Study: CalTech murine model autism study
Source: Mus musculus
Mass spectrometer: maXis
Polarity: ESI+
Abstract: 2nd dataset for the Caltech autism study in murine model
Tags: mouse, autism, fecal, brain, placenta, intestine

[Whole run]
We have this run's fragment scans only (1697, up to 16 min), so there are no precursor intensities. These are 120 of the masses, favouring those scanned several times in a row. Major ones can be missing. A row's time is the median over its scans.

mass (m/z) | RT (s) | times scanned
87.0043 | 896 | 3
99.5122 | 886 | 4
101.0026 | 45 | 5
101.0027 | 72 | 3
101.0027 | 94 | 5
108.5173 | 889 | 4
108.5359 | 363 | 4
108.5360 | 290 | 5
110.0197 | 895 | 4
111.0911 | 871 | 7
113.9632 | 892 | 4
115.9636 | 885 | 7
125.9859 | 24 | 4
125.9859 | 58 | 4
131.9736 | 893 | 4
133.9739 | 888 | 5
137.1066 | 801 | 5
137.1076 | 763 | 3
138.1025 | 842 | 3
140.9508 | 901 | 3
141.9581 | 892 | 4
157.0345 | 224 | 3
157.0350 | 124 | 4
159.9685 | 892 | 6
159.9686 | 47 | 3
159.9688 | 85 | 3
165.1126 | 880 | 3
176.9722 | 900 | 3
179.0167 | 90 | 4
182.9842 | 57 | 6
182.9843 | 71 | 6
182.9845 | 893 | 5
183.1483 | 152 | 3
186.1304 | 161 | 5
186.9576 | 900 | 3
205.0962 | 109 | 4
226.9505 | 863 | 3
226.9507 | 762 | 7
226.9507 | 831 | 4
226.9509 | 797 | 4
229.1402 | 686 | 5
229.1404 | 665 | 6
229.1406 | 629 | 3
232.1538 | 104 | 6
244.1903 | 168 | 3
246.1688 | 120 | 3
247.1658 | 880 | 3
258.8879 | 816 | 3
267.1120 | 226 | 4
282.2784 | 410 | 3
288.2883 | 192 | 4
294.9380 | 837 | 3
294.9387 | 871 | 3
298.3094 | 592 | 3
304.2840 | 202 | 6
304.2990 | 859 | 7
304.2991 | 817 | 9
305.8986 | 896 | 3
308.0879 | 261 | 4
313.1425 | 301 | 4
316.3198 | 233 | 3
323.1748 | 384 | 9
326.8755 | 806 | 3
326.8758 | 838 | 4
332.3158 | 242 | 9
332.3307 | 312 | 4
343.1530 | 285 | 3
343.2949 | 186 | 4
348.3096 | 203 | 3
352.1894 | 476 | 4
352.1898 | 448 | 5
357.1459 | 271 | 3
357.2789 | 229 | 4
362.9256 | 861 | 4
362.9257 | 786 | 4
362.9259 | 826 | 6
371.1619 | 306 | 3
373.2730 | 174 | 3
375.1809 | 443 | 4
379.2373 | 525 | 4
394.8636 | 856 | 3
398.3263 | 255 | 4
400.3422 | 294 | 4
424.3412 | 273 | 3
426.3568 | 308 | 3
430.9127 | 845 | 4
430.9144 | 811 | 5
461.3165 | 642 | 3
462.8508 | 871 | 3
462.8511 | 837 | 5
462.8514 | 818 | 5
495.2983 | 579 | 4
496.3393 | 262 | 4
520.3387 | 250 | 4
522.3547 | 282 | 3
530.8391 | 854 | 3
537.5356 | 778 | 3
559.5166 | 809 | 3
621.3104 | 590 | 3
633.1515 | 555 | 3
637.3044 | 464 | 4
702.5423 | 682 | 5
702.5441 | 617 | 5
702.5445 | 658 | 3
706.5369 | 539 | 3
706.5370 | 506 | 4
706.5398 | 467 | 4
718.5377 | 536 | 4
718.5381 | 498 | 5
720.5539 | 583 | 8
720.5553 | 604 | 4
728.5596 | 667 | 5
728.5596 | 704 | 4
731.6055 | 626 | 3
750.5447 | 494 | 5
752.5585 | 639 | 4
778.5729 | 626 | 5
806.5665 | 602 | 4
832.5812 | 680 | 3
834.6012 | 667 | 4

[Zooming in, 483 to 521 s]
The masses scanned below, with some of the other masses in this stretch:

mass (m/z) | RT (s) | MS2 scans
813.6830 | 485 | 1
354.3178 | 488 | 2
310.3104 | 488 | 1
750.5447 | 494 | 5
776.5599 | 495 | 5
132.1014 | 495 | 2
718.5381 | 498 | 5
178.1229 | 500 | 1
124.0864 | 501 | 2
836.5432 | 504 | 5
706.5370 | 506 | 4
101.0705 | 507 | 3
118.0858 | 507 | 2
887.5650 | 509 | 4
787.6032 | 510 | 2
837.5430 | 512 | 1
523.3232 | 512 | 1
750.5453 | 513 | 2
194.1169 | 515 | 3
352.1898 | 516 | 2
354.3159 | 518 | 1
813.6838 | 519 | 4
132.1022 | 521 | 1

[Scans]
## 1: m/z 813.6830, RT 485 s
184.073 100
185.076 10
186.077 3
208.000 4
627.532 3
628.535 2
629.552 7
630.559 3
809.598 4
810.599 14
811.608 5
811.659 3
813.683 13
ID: Fragments are those of a sphingomyelin. Mass fits SM 42:2;O2, C47H93N2O6P, as [M+H]+.
Peak assignments:
813.683: precursor
184.073: C5H15NO4P+

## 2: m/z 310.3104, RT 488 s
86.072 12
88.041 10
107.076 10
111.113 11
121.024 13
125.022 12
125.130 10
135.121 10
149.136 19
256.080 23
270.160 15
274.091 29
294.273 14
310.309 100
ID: Tentative composition C20H40NO+. This scan alone may not settle the call. Much of the strong signal is not assigned to this ion.

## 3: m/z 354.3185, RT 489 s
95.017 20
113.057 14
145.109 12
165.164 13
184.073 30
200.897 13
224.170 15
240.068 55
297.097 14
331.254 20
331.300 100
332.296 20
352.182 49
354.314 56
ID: No formula scored well. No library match.

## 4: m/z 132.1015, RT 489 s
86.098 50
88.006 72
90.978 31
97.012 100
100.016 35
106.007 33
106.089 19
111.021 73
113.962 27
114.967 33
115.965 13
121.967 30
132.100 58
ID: Tentative composition C6H14NO2+. Much of the strong signal is not assigned to this ion.

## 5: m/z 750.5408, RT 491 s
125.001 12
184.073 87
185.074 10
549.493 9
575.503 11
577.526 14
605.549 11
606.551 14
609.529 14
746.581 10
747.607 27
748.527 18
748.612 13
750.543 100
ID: Tentative composition C43H77NO7P+.
Peak assignments:
750.543: precursor
605.549: C39H73O4+
575.503: C37H67O4+
184.073: C5H15NO4P+
125.001: C2H6O4P+

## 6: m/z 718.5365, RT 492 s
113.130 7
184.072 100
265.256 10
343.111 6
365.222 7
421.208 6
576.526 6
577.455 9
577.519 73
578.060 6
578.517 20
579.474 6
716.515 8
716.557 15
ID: Composition C39H77NO8P+; not identified further.
Peak assignments:
579.474: C32H68O6P+
577.519: C37H69O4+
577.455: C32H66O6P+
365.222: C21H34O3P+
184.072: C5H15NO4P+

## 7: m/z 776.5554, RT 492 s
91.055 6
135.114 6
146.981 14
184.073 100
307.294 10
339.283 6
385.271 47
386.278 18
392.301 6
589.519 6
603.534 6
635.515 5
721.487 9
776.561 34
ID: Tentative composition C45H79NO7P+.
Peak assignments:
776.561: precursor
635.515: C39H72O4P+
603.534: C39H71O4+
589.519: C38H69O4+
184.073: C5H15NO4P+
91.055: C7H7+

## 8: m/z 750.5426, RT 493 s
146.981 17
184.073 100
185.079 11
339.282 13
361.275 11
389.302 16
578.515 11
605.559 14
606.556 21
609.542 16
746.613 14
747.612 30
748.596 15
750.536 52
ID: Tentative composition C43H77NO7P+.
Peak assignments:
750.536: precursor
578.515: C36H68NO4+
389.302: C25H41O3+
361.275: C23H37O3+
185.079: C9H13O4+
184.073: C5H15NO4P+

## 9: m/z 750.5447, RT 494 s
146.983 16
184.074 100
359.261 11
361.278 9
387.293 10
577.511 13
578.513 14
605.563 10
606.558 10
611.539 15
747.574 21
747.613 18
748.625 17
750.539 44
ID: Ion C43H77NO7P+, likely [M+H-H2O]+ of C43H78NO8P; structure open.
Peak assignments:
750.539: precursor
611.539: C41H71O3+
606.558: C42H72NO+
578.513: C36H68NO4+
146.983: C4H4O4P+

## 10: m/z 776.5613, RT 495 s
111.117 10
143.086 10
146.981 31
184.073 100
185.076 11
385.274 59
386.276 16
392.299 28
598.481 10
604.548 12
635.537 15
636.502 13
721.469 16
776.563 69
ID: Tentative composition C45H79NO7P+.
Peak assignments:
776.563: precursor
184.073: C5H15NO4P+
143.086: C11H11+
111.117: C8H15+

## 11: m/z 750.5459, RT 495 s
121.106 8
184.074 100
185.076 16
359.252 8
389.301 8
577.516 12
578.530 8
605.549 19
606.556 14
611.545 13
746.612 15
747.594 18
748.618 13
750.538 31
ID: Tentative composition C43H77NO7P+.
Peak assignments:
750.538: precursor
605.549: C39H73O4+
577.516: C37H69O4+
389.301: C25H41O3+
184.074: C5H15NO4P+

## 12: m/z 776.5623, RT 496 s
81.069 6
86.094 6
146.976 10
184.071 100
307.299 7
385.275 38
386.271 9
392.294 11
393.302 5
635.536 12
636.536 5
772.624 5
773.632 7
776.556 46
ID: Tentative composition C45H79NO7P+. Class: Glycerophospholipids.
Peak assignments:
776.556: precursor
386.271: C24H36NO3+
307.299: C21H39O+
184.071: C5H15NO4P+
81.069: C6H9+

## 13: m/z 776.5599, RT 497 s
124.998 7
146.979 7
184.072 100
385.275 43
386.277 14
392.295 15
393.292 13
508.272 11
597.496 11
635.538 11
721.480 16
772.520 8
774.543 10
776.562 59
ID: Tentative composition C45H79NO7P+. Class: Glycerophospholipids.
Peak assignments:
776.562: precursor
635.538: C43H71O3+
392.295: C27H38NO+
184.072: C5H15NO4P+

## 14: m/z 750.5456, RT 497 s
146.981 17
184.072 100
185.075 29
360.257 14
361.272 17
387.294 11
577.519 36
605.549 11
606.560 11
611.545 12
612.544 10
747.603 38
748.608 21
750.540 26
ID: Tentative composition C43H77NO7P+.
Peak assignments:
750.540: precursor
606.560: C42H72NO+
605.549: C39H73O4+
577.519: C37H69O4+
361.272: C23H37O3+
184.072: C5H15NO4P+

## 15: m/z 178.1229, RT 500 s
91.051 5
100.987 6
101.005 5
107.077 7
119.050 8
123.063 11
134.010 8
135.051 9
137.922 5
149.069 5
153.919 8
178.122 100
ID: Tentative composition C11H16NO+. This scan alone may not settle the call.

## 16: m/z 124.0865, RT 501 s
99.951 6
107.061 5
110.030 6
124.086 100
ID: Ion C6H10N3+, likely [M+H]+ of C6H9N3; structure open.

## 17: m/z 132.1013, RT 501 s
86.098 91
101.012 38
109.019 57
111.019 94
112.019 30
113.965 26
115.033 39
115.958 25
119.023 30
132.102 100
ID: Tentative composition C6H14NO2+. Much of the strong signal is not assigned to this ion.

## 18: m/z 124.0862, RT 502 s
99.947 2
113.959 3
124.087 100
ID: Tentative composition C6H10N3+.

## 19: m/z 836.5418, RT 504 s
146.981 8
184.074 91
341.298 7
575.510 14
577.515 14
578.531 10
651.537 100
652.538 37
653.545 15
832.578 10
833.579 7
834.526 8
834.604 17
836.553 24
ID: Composition C46H79NO10P+; not identified further.
Peak assignments:
578.531: C40H68NO+
577.515: C37H69O4+

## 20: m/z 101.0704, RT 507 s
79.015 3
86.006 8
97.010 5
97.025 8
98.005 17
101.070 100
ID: Tentative composition C4H9N2O+. This scan alone may not settle the call.

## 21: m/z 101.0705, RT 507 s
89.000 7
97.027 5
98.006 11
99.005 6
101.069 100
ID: Tentative composition C4H9N2O+. This scan alone may not settle the call.

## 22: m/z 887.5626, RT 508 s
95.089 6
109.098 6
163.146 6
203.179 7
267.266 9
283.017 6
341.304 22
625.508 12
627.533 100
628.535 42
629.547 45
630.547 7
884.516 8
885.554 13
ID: Probably PI 38:4, C47H83O13P, as [M+H]+.
Peak assignments:
629.547: C41H73O4+
627.533: C41H71O4+
341.304: C21H41O3+
267.266: C18H35O+
203.179: C15H23+

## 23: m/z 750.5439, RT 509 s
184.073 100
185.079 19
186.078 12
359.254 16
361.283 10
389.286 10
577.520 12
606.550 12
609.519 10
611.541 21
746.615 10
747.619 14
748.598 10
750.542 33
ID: Tentative composition C43H77NO7P+.
Peak assignments:
750.542: precursor
611.541: C41H71O3+
577.520: C37H69O4+
389.286: C28H37O+
361.283: C20H42O3P+
184.073: C5H15NO4P+

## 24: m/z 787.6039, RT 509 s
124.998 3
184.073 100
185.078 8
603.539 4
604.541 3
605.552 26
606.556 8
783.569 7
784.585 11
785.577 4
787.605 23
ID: Composition C44H85NO8P+; not identified further. Class: Glycerophospholipids. The selected precursor is its M+1 isotope peak.

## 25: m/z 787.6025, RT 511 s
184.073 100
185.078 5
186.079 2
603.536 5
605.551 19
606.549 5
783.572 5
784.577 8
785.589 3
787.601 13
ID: Composition C44H85NO8P+; not identified further. Class: Glycerophospholipids. The selected precursor is its M+1 isotope peak.

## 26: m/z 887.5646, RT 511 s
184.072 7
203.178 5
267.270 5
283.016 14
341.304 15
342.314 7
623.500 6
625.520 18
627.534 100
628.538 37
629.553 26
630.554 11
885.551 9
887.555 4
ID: Probably PI 38:4, C47H83O13P, as [M+H]+. This scan alone may not settle the call.
Peak assignments:
629.553: C41H73O4+
627.534: C41H71O4+
341.304: C21H41O3+
283.016: C15H8O4P+
203.178: C15H23+

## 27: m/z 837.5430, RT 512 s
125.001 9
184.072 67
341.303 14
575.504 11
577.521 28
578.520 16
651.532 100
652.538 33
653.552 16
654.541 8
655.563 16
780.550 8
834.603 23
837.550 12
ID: Tentative composition C46H79NO10P+. The selected precursor is its M+1 isotope peak.

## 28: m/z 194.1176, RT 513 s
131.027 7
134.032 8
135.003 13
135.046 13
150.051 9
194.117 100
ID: Tentative composition C11H16NO2+.

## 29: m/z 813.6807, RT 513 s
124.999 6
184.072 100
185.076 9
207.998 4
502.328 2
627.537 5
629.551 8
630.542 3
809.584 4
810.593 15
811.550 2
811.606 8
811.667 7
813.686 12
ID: Fragments are those of a sphingomyelin. Mass fits SM 42:2;O2, C47H93N2O6P, as [M+H]+. Only the total of carbons and double bonds is known.
Peak assignments:
813.686: precursor
184.072: C5H15NO4P+

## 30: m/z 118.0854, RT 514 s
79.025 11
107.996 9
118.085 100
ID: Composition C5H12NO2+; not identified further. This scan alone may not settle the call.

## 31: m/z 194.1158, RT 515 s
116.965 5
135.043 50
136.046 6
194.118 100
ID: Tentative composition C11H16NO2+. This scan alone may not settle the call.
Peak assignments:
194.118: precursor
135.043: C8H7O2+ loss of C3H9N

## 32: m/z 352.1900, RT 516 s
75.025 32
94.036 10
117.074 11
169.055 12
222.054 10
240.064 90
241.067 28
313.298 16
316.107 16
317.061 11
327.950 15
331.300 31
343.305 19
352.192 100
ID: Tentative composition C22H26NO3+. This scan alone may not settle the call.

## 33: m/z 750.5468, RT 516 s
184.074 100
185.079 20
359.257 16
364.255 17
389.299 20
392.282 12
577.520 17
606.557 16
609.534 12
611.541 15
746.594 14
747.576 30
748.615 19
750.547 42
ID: Tentative composition C43H77NO7P+. This scan alone may not settle the call.
Peak assignments:
750.547: precursor
611.541: C41H71O3+
609.534: C38H74O3P+
577.520: C37H69O4+
392.282: C23H38NO4+
359.257: C23H35O3+
184.074: C5H15NO4P+

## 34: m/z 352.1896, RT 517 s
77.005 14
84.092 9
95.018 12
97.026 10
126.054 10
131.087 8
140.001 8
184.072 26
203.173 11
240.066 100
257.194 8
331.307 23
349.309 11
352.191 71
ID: Tentative composition C22H26NO3+.

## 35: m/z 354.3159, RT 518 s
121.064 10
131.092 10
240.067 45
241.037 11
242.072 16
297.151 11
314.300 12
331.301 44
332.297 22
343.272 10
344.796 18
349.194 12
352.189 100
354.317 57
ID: No formula scored well. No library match.

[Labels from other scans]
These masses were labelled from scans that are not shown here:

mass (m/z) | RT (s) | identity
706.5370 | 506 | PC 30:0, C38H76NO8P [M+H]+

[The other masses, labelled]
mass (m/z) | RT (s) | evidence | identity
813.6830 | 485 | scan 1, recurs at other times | SM 42:2;O2, C47H93N2O6P [M+H]+ (perhaps background, or a peak's tail)
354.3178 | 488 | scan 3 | unassigned
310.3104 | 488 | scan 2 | tentatively C20H40NO+ (the spectrum may be mixed)
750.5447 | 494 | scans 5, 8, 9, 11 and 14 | probably C43H78NO8P [M+H-H2O]+
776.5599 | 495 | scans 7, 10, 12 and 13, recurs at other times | tentatively C45H79NO7P+ (perhaps background, or a peak's tail)
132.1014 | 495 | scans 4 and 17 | tentatively C6H14NO2+ (the spectrum may be mixed)
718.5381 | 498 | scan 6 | C39H77NO8P+
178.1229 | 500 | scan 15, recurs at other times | tentatively C11H16NO+ (perhaps background, or a peak's tail)
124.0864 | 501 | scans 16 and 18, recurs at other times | probably C6H9N3 [M+H]+ (perhaps background, or a peak's tail)
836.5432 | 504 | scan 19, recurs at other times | C46H79NO10P+ (perhaps background, or a peak's tail)
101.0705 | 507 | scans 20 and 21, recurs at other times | tentatively C4H9N2O+ (perhaps background, or a peak's tail)
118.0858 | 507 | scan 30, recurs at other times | probably C5H12NO2+ (perhaps background, or a peak's tail)
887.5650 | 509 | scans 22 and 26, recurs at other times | likely PI 38:4, C47H83O13P [M+H]+ (perhaps background, or a peak's tail)
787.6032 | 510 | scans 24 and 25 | perhaps an isotope peak of C44H85NO8P+
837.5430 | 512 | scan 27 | perhaps an isotope peak of C46H79NO10P+
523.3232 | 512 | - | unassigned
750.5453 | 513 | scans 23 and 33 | tentatively C43H77NO7P+
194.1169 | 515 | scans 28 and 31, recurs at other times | tentatively C11H16NO2+ (perhaps background, or a peak's tail)
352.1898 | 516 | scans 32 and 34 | tentatively C22H26NO3+
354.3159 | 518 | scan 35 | unassigned
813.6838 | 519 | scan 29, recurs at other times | SM 42:2;O2, C47H93N2O6P [M+H]+ (perhaps background, or a peak's tail)
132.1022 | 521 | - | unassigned